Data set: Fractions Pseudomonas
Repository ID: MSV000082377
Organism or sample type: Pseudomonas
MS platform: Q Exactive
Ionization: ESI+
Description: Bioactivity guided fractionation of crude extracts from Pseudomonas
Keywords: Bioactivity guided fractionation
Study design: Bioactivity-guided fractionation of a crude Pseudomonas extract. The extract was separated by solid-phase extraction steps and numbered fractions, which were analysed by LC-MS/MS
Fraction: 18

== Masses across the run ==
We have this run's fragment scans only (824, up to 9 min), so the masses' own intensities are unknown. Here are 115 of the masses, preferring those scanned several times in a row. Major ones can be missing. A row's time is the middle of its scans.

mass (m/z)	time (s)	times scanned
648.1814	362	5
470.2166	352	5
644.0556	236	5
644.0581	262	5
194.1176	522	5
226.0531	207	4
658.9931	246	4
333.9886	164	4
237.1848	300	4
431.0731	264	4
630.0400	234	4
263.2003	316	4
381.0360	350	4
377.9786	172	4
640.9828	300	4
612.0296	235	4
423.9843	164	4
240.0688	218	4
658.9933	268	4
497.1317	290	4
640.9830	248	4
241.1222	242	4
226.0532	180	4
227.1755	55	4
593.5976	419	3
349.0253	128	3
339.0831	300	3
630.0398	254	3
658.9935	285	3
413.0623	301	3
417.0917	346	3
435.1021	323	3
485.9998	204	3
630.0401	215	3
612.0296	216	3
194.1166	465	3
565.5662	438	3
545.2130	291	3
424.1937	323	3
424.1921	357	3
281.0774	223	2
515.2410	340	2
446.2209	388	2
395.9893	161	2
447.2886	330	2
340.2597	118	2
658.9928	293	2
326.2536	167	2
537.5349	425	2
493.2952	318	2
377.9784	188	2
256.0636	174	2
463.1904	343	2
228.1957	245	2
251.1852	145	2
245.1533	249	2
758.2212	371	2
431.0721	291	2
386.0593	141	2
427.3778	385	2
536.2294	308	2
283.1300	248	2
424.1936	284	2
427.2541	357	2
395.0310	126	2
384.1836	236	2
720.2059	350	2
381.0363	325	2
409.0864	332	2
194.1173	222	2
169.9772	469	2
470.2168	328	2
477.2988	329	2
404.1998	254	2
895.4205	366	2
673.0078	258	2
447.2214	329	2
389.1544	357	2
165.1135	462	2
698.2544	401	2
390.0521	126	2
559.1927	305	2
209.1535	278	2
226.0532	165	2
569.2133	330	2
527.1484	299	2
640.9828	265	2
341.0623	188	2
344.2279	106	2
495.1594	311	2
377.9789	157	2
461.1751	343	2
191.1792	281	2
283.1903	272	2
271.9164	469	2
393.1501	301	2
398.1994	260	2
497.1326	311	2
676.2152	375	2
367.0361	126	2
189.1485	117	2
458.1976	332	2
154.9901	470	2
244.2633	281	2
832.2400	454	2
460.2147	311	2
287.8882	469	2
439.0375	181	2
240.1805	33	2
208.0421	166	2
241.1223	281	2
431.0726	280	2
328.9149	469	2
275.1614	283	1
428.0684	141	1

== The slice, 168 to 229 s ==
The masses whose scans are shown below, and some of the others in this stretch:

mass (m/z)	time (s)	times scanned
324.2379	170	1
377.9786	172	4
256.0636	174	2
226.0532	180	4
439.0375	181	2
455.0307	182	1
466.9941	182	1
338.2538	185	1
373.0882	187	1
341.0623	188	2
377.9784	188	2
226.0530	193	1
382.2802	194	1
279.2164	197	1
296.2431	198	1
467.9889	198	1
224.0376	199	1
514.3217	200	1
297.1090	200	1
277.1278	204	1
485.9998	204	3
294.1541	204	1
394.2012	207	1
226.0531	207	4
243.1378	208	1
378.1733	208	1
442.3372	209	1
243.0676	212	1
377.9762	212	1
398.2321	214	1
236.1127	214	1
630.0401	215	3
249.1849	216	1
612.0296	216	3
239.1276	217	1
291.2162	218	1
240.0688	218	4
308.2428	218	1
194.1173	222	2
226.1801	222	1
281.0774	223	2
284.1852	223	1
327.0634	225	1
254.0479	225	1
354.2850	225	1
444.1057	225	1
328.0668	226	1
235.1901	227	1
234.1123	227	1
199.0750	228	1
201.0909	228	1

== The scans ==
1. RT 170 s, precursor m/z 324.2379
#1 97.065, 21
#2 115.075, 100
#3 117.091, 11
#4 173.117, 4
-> The ion is C15H34NO6+.
Peak formulas, by exact mass:
- 97.065 C6H9O+
- 115.075 C6H11O2+
- 117.091 C6H13O2+
- 173.117 C9H17O3+

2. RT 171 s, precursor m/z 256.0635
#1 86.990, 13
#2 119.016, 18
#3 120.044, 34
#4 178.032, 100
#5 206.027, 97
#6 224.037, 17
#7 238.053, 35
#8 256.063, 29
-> Ion C11H14NO4S+, likely [M+H]+ of C11H13NO4S; structure open.
Peak formulas, by exact mass:
- 86.990 C3H3OS+
- 119.016 C4H7O2S+
- 120.044 C7H6NO+
- 178.032 C9H8NOS+ (loss of C2H6O3)
- 206.027 C10H8NO2S+
- 224.037 C10H10NO3S+ (loss of CH4O)
- 238.053 C11H12NO3S+ (loss of H2O)
- 256.063 C11H14NO4S+ precursor

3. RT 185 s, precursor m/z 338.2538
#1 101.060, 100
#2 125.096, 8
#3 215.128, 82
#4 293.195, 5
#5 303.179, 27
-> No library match. Tentative formulas, best first: C16H36NO6+ 0.30. By mass alone: 125.096 C8H13O+, 101.060 C5H9O2+.

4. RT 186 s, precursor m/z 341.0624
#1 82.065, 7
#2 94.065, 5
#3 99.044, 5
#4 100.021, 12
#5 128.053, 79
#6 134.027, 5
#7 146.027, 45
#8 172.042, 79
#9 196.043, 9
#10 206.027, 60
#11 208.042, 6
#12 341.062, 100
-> Ion C14H17N2O4S2+, likely [M+H]+ of C14H16N2O4S2; structure open.
Peak formulas, by exact mass:
- 82.065 C5H8N+
- 94.065 C6H8N+
- 99.044 C5H7O2+
- 100.021 C4H6NS+
- 128.053 C6H10NS+
- 134.027 C4H8NO2S+
- 146.027 C5H8NO2S+
- 172.042 C7H10NO2S+
- 196.043 C9H10NO2S+
- 206.027 C10H8NO2S+
- 208.042 C10H10NO2S+
- 341.062 C14H17N2O4S2+ precursor

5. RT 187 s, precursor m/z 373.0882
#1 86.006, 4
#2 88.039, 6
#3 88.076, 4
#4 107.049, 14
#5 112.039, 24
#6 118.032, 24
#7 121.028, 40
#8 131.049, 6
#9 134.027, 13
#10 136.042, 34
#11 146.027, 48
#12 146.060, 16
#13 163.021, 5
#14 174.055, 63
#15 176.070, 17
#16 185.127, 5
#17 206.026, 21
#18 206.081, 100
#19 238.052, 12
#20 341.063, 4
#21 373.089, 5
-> Ion C15H21N2O5S2+, likely [M+H]+ of C15H20N2O5S2; structure open. Class: Carboxylic acids and derivatives.
Peak formulas, by exact mass:
- 86.006 C3H4NS+
- 88.039 C3H6NO2+
- 88.076 C4H10NO+
- 107.049 C7H7O+
- 112.039 C5H6NO2+
- 118.032 C4H8NOS+
- 121.028 C7H5O2+
- 131.049 C9H7O+
- 134.027 C4H8NO2S+
- 136.042 C4H10NO2S+
- 146.027 C5H8NO2S+
- 146.060 C9H8NO+
- 163.021 C9H7OS+
- 174.055 C10H8NO2+
- 176.070 C10H10NO2+
- 206.026 C10H8NO2S+
- 206.081 C11H12NO3+
- 238.052 C11H12NO3S+
- 341.063 C14H17N2O4S2+ (loss of CH4O)
- 373.089 C15H21N2O5S2+ precursor

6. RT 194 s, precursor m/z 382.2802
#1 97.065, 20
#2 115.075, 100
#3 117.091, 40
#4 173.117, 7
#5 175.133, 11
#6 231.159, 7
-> Ion C18H40NO7+, likely [M+NH4]+ of C18H36O7; structure open. Class: Organooxygen compounds.
Peak formulas, by exact mass:
- 97.065 C6H9O+
- 115.075 C6H11O2+
- 117.091 C6H13O2+
- 173.117 C9H17O3+
- 175.133 C9H19O3+
Structure candidates for C18H36O7 [M+NH4]+, most likely first:
- CC(O)COC(C)COC(C)COC(C)COC(C)COCC1CO1 (in silico) (0.07)
- CC(O)COC(C)COCC(C)OCC(C)OCC1COC(C)(C)O1 (0.04)
- CC(=O)COCC(C)OCC(C)OCC(C)OCC(C)OCC(C)O (in silico) (0.03)
- other (0.86)

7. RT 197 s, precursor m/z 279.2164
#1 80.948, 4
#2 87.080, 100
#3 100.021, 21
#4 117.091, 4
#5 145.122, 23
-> Ion C14H31O5+, likely [M+H]+ of C14H30O5; structure open. Class: Organooxygen compounds.
Peak formulas, by exact mass:
- 87.080 C5H11O+
- 117.091 C6H13O2+
- 145.122 C8H17O2+
Structure candidates for C14H30O5 [M+H]+, most likely first:
- CCOCC(C)OCC(C)OCC(C)OCC(C)O (0.36)
- 2-[2-[2-(2-ethoxypropoxy)propoxy]propoxy]propan-1-ol, CCOC(C)COC(C)COC(C)COC(C)CO (0.21)
- other (0.43)

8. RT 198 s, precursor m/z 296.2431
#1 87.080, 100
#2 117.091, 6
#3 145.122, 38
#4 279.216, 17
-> Appears at about the same time as scan 7, and the two masses fit one molecule, C14H30O5, as [M+H]+ there and [M+NH4]+ here. So this ion is probably C14H34NO5+.
Peak formulas, by exact mass:
- 87.080 C5H11O+
- 117.091 C6H13O2+
- 145.122 C8H17O2+
- 279.216 C14H31O5+ (loss of NH3)
Structure candidates for C14H30O5 [M+NH4]+, most likely first:
- CCOCC(C)OCC(C)OCC(C)OCC(C)O (0.42)
- 2-[2-[2-(2-ethoxypropoxy)propoxy]propoxy]propan-1-ol, CCOC(C)COC(C)COC(C)COC(C)CO (0.04)
- other (0.54)

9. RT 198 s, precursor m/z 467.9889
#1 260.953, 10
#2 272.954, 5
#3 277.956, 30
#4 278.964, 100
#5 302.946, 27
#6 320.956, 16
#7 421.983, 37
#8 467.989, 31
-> Likely inorganic or metal-containing ion.

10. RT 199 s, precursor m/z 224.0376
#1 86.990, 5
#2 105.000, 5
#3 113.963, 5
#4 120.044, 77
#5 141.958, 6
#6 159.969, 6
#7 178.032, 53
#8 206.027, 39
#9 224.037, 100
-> Tentative: Dihydroaeruginoic acid (C10H9NO3S, [M+H]+), O=C(O)C1CSC(c2ccccc2O)=N1, or a close isomer.
Peak formulas, by exact mass:
- 86.990 C3H3OS+
- 105.000 C3H5O2S+
- 120.044 C7H6NO+
- 178.032 C9H8NOS+ (loss of CH2O2)
- 224.037 C10H10NO3S+ precursor

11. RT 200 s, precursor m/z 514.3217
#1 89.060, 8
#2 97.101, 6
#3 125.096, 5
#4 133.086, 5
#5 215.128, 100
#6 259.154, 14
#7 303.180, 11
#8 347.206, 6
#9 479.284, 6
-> Ion C23H48NO11+, likely [M+NH4]+ of C23H44O11; structure open.
Peak formulas, by exact mass:
- 89.060 C4H9O2+
- 97.101 C7H13+
- 125.096 C8H13O+
- 133.086 C6H13O3+
- 215.128 C11H19O4+
- 259.154 C13H23O5+
- 479.284 C23H43O10+ (loss of H2O + NH3)
Structure candidates for C23H44O11 [M+NH4]+, most likely first:
- O=C(O)CCCCCCCC(=O)OCCOCCOCCOCCOCCOCCOCCO (in silico) (0.15)
- O=C(CCCCCCCC(=O)OCCOCCOCCOCCO)OCCOCCOCCO (in silico) (0.07)
- other (0.78)

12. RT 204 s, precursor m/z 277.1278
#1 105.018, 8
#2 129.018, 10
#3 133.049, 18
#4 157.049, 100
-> Triethyl citrate, C12H20O7, [M+H]+, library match (level 2). SMILES CCOC(=O)CC(O)(CC(=O)OCC)C(=O)OCC Stereochemistry is not determined. (Carboxylic acids and derivatives).
Peak formulas, by exact mass:
- 105.018 C3H5O4+
- 129.018 C5H5O4+
- 133.049 C5H9O4+
- 157.049 C7H9O4+

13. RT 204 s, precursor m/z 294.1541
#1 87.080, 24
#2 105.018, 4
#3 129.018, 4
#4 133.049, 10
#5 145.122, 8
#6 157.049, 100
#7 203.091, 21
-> Elutes with scan 12, and together they fit one molecule, C12H20O7, as [M+H]+ there and [M+NH4]+ here. [M+NH4]+ of C12H20O7, probably Triethyl citrate, CCOC(=O)CC(O)(CC(=O)OCC)C(=O)OCC. Class: Carboxylic acids and derivatives.
Peak formulas, by exact mass:
- 87.080 C5H11O+
- 105.018 C3H5O4+
- 129.018 C5H5O4+
- 133.049 C5H9O4+
- 145.122 C8H17O2+
- 157.049 C7H9O4+
- 203.091 C9H15O5+ (loss of C3H9NO2)
Structure candidates for C12H20O7 [M+NH4]+, most likely first:
- Triethyl citrate, CCOC(=O)CC(O)(CC(=O)OCC)C(=O)OCC (0.86)
- other (0.14)

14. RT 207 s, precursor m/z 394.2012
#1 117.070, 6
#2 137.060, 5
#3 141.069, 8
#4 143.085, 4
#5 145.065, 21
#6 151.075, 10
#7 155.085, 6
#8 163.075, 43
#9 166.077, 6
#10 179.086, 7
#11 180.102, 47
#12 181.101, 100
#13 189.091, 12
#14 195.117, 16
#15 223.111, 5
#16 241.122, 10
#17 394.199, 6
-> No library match. Tentative formulas, best first: C24H28NO4+ 0.88; C16H32N3O6S+ 0.10. Under C24H28NO4+: fragment formulas: 241.122 C16H17O2+, 223.111 C16H15O+, 195.117 C15H15+, 189.091 C12H13O2+, 181.101 C14H13+, 180.102 C10H14NO2+, 179.086 C14H11+, 163.075 C10H11O2+, 155.085 C12H11+, 151.075 C9H11O2+, 145.065 C10H9O+, 143.085 C11H11+, 141.069 C11H9+, 137.060 C8H9O2+, 117.070 C9H9+.

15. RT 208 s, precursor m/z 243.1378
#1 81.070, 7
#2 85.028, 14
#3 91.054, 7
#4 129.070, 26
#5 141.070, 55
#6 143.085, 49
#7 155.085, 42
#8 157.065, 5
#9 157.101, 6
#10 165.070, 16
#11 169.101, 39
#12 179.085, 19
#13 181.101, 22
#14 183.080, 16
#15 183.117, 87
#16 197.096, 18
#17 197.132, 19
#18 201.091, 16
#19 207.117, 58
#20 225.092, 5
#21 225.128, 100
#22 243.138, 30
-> The ion is C16H19O2+.
Peak formulas, by exact mass:
- 81.070 C6H9+
- 85.028 C4H5O2+
- 91.054 C7H7+
- 129.070 C10H9+
- 141.070 C11H9+
- 143.085 C11H11+
- 155.085 C12H11+ (loss of C4H8O2)
- 157.065 C11H9O+ (loss of C5H10O)
- 157.101 C12H13+ (loss of C4H6O2)
- 165.070 C13H9+
- 169.101 C13H13+ (loss of C3H6O2)
- 179.085 C14H11+
- 181.101 C14H13+ (loss of C2H6O2)
- 183.080 C13H11O+ (loss of C3H8O)
- 183.117 C14H15+ (loss of C2H4O2)
- 197.096 C14H13O+ (loss of C2H6O)
- 197.132 C15H17+ (loss of CH2O2)
- 201.091 C13H13O2+ (loss of C3H6)
- 207.117 C16H15+ (loss of 2 H2O)
- 225.128 C16H17O+ (loss of H2O)
- 243.138 C16H19O2+ precursor

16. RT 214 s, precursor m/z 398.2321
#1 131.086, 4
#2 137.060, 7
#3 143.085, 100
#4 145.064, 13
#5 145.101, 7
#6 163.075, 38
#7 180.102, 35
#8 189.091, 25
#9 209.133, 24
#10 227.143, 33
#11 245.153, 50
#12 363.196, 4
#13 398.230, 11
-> The ion is C24H32NO4+.
Peak formulas, by exact mass:
- 131.086 C10H11+
- 137.060 C8H9O2+
- 143.085 C11H11+
- 145.064 C10H9O+
- 145.101 C11H13+
- 163.075 C10H11O2+
- 180.102 C10H14NO2+
- 189.091 C12H13O2+
- 209.133 C16H17+
- 227.143 C16H19O+
- 245.153 C16H21O2+
- 363.196 C24H27O3+ (loss of H2O + NH3)
- 398.230 C24H32NO4+ precursor

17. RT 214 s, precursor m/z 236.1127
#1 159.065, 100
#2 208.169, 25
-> [M+NH4]+ of C9H14O6, probably triacetin, CC(=O)OCC(COC(C)=O)OC(C)=O.
Peak formulas, by exact mass:
- 159.065 C7H11O4+ (loss of C2H7NO2)
Structure candidates for C9H14O6 [M+NH4]+, most likely first:
- triacetin, CC(=O)OCC(COC(C)=O)OC(C)=O (0.80)
- 1,1-diacetyloxypropan-2-yl acetate, CC(=O)OC(C)C(OC(C)=O)OC(C)=O (0.06)
- [2-acetyloxy-2-(2-oxopropoxy)ethyl] acetate, CC(=O)COC(COC(C)=O)OC(C)=O (0.03)
- other (0.11)

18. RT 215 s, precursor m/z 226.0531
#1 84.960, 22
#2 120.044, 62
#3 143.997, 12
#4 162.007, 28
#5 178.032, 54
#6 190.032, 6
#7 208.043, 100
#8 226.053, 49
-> Ion C10H12NO3S+, likely [M+H]+ of C10H11NO3S; structure open.
Peak formulas, by exact mass:
- 120.044 C7H6NO+
- 178.032 C9H8NOS+ (loss of CH4O2)
- 190.032 C10H8NOS+ (loss of 2 H2O)
- 208.043 C10H10NO2S+ (loss of H2O)
- 226.053 C10H12NO3S+ precursor
Structure candidates for C10H11NO3S [M+H]+, most likely first:
- OCC1N=C(c2ccccc2O)SC1O (in silico) (0.05)
- Oc1ccccc1C1=NC(C(O)O)CS1 (in silico) (0.04)
- OCC1(O)CSC(c2ccccc2O)=N1 (in silico) (0.03)
- other (0.88)

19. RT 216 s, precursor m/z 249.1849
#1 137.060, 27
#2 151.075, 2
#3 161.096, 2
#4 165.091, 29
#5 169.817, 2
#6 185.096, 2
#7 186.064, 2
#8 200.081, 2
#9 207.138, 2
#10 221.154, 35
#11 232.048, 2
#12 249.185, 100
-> Ion C16H25O2+, likely [M+H]+ of C16H24O2; structure open.
Peak formulas, by exact mass:
- 137.060 C8H9O2+
- 151.075 C9H11O2+ (loss of C7H14)
- 161.096 C11H13O+ (loss of C5H12O)
- 165.091 C10H13O2+ (loss of C6H12)
- 207.138 C13H19O2+ (loss of C3H6)
- 221.154 C14H21O2+ (loss of C2H4)
- 249.185 C16H25O2+ precursor
Structure candidates for C16H24O2 [M+H]+, most likely first:
- 2-hexyl-6-methoxy-4-prop-2-enylphenol, C=CCc1cc(CCCCCC)c(O)c(OC)c1 (0.15)
- 3-hexyl-2-methoxy-4-prop-2-enylphenol, C=CCc1ccc(O)c(OC)c1CCCCCC (0.04)
- other (0.81)

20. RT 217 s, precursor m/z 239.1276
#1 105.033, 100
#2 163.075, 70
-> Ion C13H19O4+, likely [M+H]+ of C13H18O4; structure open. Class: Benzene and substituted derivatives.
Peak formulas, by exact mass:
- 105.033 C7H5O+
- 163.075 C10H11O2+ (loss of C3H8O2)
Structure candidates for C13H18O4 [M+H]+, most likely first:
- 1-(2-hydroxypropoxy)propan-2-yl benzoate, CC(O)COCC(C)OC(=O)c1ccccc1 (0.12)
- 3-(3-hydroxypropoxy)propyl benzoate, O=C(OCCCOCCCO)c1ccccc1 (0.09)
- 2-(2-hydroxypropoxy)propyl benzoate, CC(O)COC(C)COC(=O)c1ccccc1 (0.08)
- 1-(1-hydroxypropan-2-yloxy)propan-2-yl benzoate, CC(CO)OCC(C)OC(=O)c1ccccc1 (0.05)
- 2-(1-hydroxypropan-2-yloxy)propyl benzoate, CC(CO)OC(C)COC(=O)c1ccccc1 (0.04)
- other (0.62)

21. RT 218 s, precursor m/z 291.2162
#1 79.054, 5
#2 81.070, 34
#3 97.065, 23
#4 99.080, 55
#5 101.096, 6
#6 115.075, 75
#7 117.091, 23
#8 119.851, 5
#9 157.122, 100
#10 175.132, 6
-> The ion is C15H31O5+.
Peak formulas, by exact mass:
- 79.054 C6H7+
- 81.070 C6H9+
- 97.065 C6H9O+
- 99.080 C6H11O+
- 101.096 C6H13O+
- 115.075 C6H11O2+
- 117.091 C6H13O2+
- 157.122 C9H17O2+
- 175.132 C9H19O3+

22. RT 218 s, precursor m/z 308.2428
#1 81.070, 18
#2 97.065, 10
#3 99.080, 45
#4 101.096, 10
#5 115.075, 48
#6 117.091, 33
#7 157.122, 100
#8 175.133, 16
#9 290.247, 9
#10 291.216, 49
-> Ion C15H34NO5+, likely [M+NH4]+ of C15H30O5; structure open.
Peak formulas, by exact mass:
- 81.070 C6H9+
- 97.065 C6H9O+
- 99.080 C6H11O+
- 101.096 C6H13O+
- 115.075 C6H11O2+
- 117.091 C6H13O2+
- 157.122 C9H17O2+
- 175.133 C9H19O3+
- 291.216 C15H31O5+ (loss of NH3)

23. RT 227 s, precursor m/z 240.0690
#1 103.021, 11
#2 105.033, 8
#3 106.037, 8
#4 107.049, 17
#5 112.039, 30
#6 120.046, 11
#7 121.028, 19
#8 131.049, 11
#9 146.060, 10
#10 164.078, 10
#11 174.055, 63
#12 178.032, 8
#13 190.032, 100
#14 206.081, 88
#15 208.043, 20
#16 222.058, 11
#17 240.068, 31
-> Ion C11H14NO3S+, likely [M+H]+ of C11H13NO3S; structure open.
Peak formulas, by exact mass:
- 103.021 C4H7OS+
- 105.033 C7H5O+
- 107.049 C7H7O+
- 112.039 C5H6NO2+
- 121.028 C7H5O2+
- 131.049 C9H7O+
- 146.060 C9H8NO+ (loss of C2H6O2S)
- 174.055 C10H8NO2+
- 178.032 C9H8NOS+ (loss of C2H6O2)
- 190.032 C10H8NOS+
- 206.081 C11H12NO3+ (loss of H2S)
- 208.043 C10H10NO2S+ (loss of CH4O)
- 222.058 C11H12NO2S+ (loss of H2O)
- 240.068 C11H14NO3S+ precursor

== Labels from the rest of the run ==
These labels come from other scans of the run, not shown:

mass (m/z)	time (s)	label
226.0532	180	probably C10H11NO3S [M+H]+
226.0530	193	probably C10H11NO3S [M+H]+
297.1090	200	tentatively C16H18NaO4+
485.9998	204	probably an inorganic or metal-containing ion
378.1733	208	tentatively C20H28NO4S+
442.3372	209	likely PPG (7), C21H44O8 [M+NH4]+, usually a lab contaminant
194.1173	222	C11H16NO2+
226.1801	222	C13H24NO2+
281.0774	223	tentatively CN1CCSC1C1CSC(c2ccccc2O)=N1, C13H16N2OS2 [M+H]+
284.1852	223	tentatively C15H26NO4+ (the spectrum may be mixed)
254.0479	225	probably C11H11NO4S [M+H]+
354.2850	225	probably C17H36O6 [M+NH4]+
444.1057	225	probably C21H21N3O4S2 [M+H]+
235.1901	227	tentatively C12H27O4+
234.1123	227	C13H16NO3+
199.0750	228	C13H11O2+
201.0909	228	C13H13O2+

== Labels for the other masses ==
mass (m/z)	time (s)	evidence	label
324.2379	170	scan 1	C15H34NO6+
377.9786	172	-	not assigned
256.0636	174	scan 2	probably C11H13NO4S [M+H]+
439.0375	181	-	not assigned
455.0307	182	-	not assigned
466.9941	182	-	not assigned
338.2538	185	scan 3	not assigned
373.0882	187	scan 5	probably C15H20N2O5S2 [M+H]+
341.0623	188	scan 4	probably C14H16N2O4S2 [M+H]+
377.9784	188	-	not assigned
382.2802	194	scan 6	probably C18H36O7 [M+NH4]+
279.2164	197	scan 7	probably C14H30O5 [M+H]+
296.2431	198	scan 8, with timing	probably [M+NH4]+ of the molecule that gives 279.2164 (C14H30O5)
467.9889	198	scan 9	probably an inorganic or metal-containing ion
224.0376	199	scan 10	tentatively Dihydroaeruginoic acid or an isomer, C10H9NO3S [M+H]+
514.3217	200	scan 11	probably C23H44O11 [M+NH4]+
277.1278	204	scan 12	putatively Triethyl citrate, C12H20O7 [M+H]+, usually a lab contaminant
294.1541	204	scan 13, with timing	probably [M+NH4]+ of the molecule that gives 277.1278 (putatively Triethyl citrate), usually a lab contaminant
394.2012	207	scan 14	not assigned
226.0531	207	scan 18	probably C10H11NO3S [M+H]+
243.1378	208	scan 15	C16H19O2+
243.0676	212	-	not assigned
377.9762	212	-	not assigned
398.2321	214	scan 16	C24H32NO4+
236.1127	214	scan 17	likely triacetin, C9H14O6 [M+NH4]+
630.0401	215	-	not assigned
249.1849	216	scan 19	probably C16H24O2 [M+H]+
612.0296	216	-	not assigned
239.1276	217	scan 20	probably C13H18O4 [M+H]+
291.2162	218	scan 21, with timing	probably [M+H]+ of the molecule that gives 308.2428 (C15H30O5)
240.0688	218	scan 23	probably C11H13NO3S [M+H]+
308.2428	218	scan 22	probably C15H30O5 [M+NH4]+
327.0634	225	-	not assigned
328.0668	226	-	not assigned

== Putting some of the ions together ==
- At 197 s, 2 masses probably come from one molecule, C14H30O5: 279.2164 [M+H]+ and 296.2431 [M+NH4]+.
- At 204 s, 2 masses probably come from one molecule, putatively Triethyl citrate (C12H20O7), usually a lab contaminant: 277.1278 [M+H]+ and 294.1541 [M+NH4]+.
- At 218 s, 2 masses probably come from one molecule, C15H30O5: 308.2428 [M+NH4]+ and 291.2162 [M+H]+.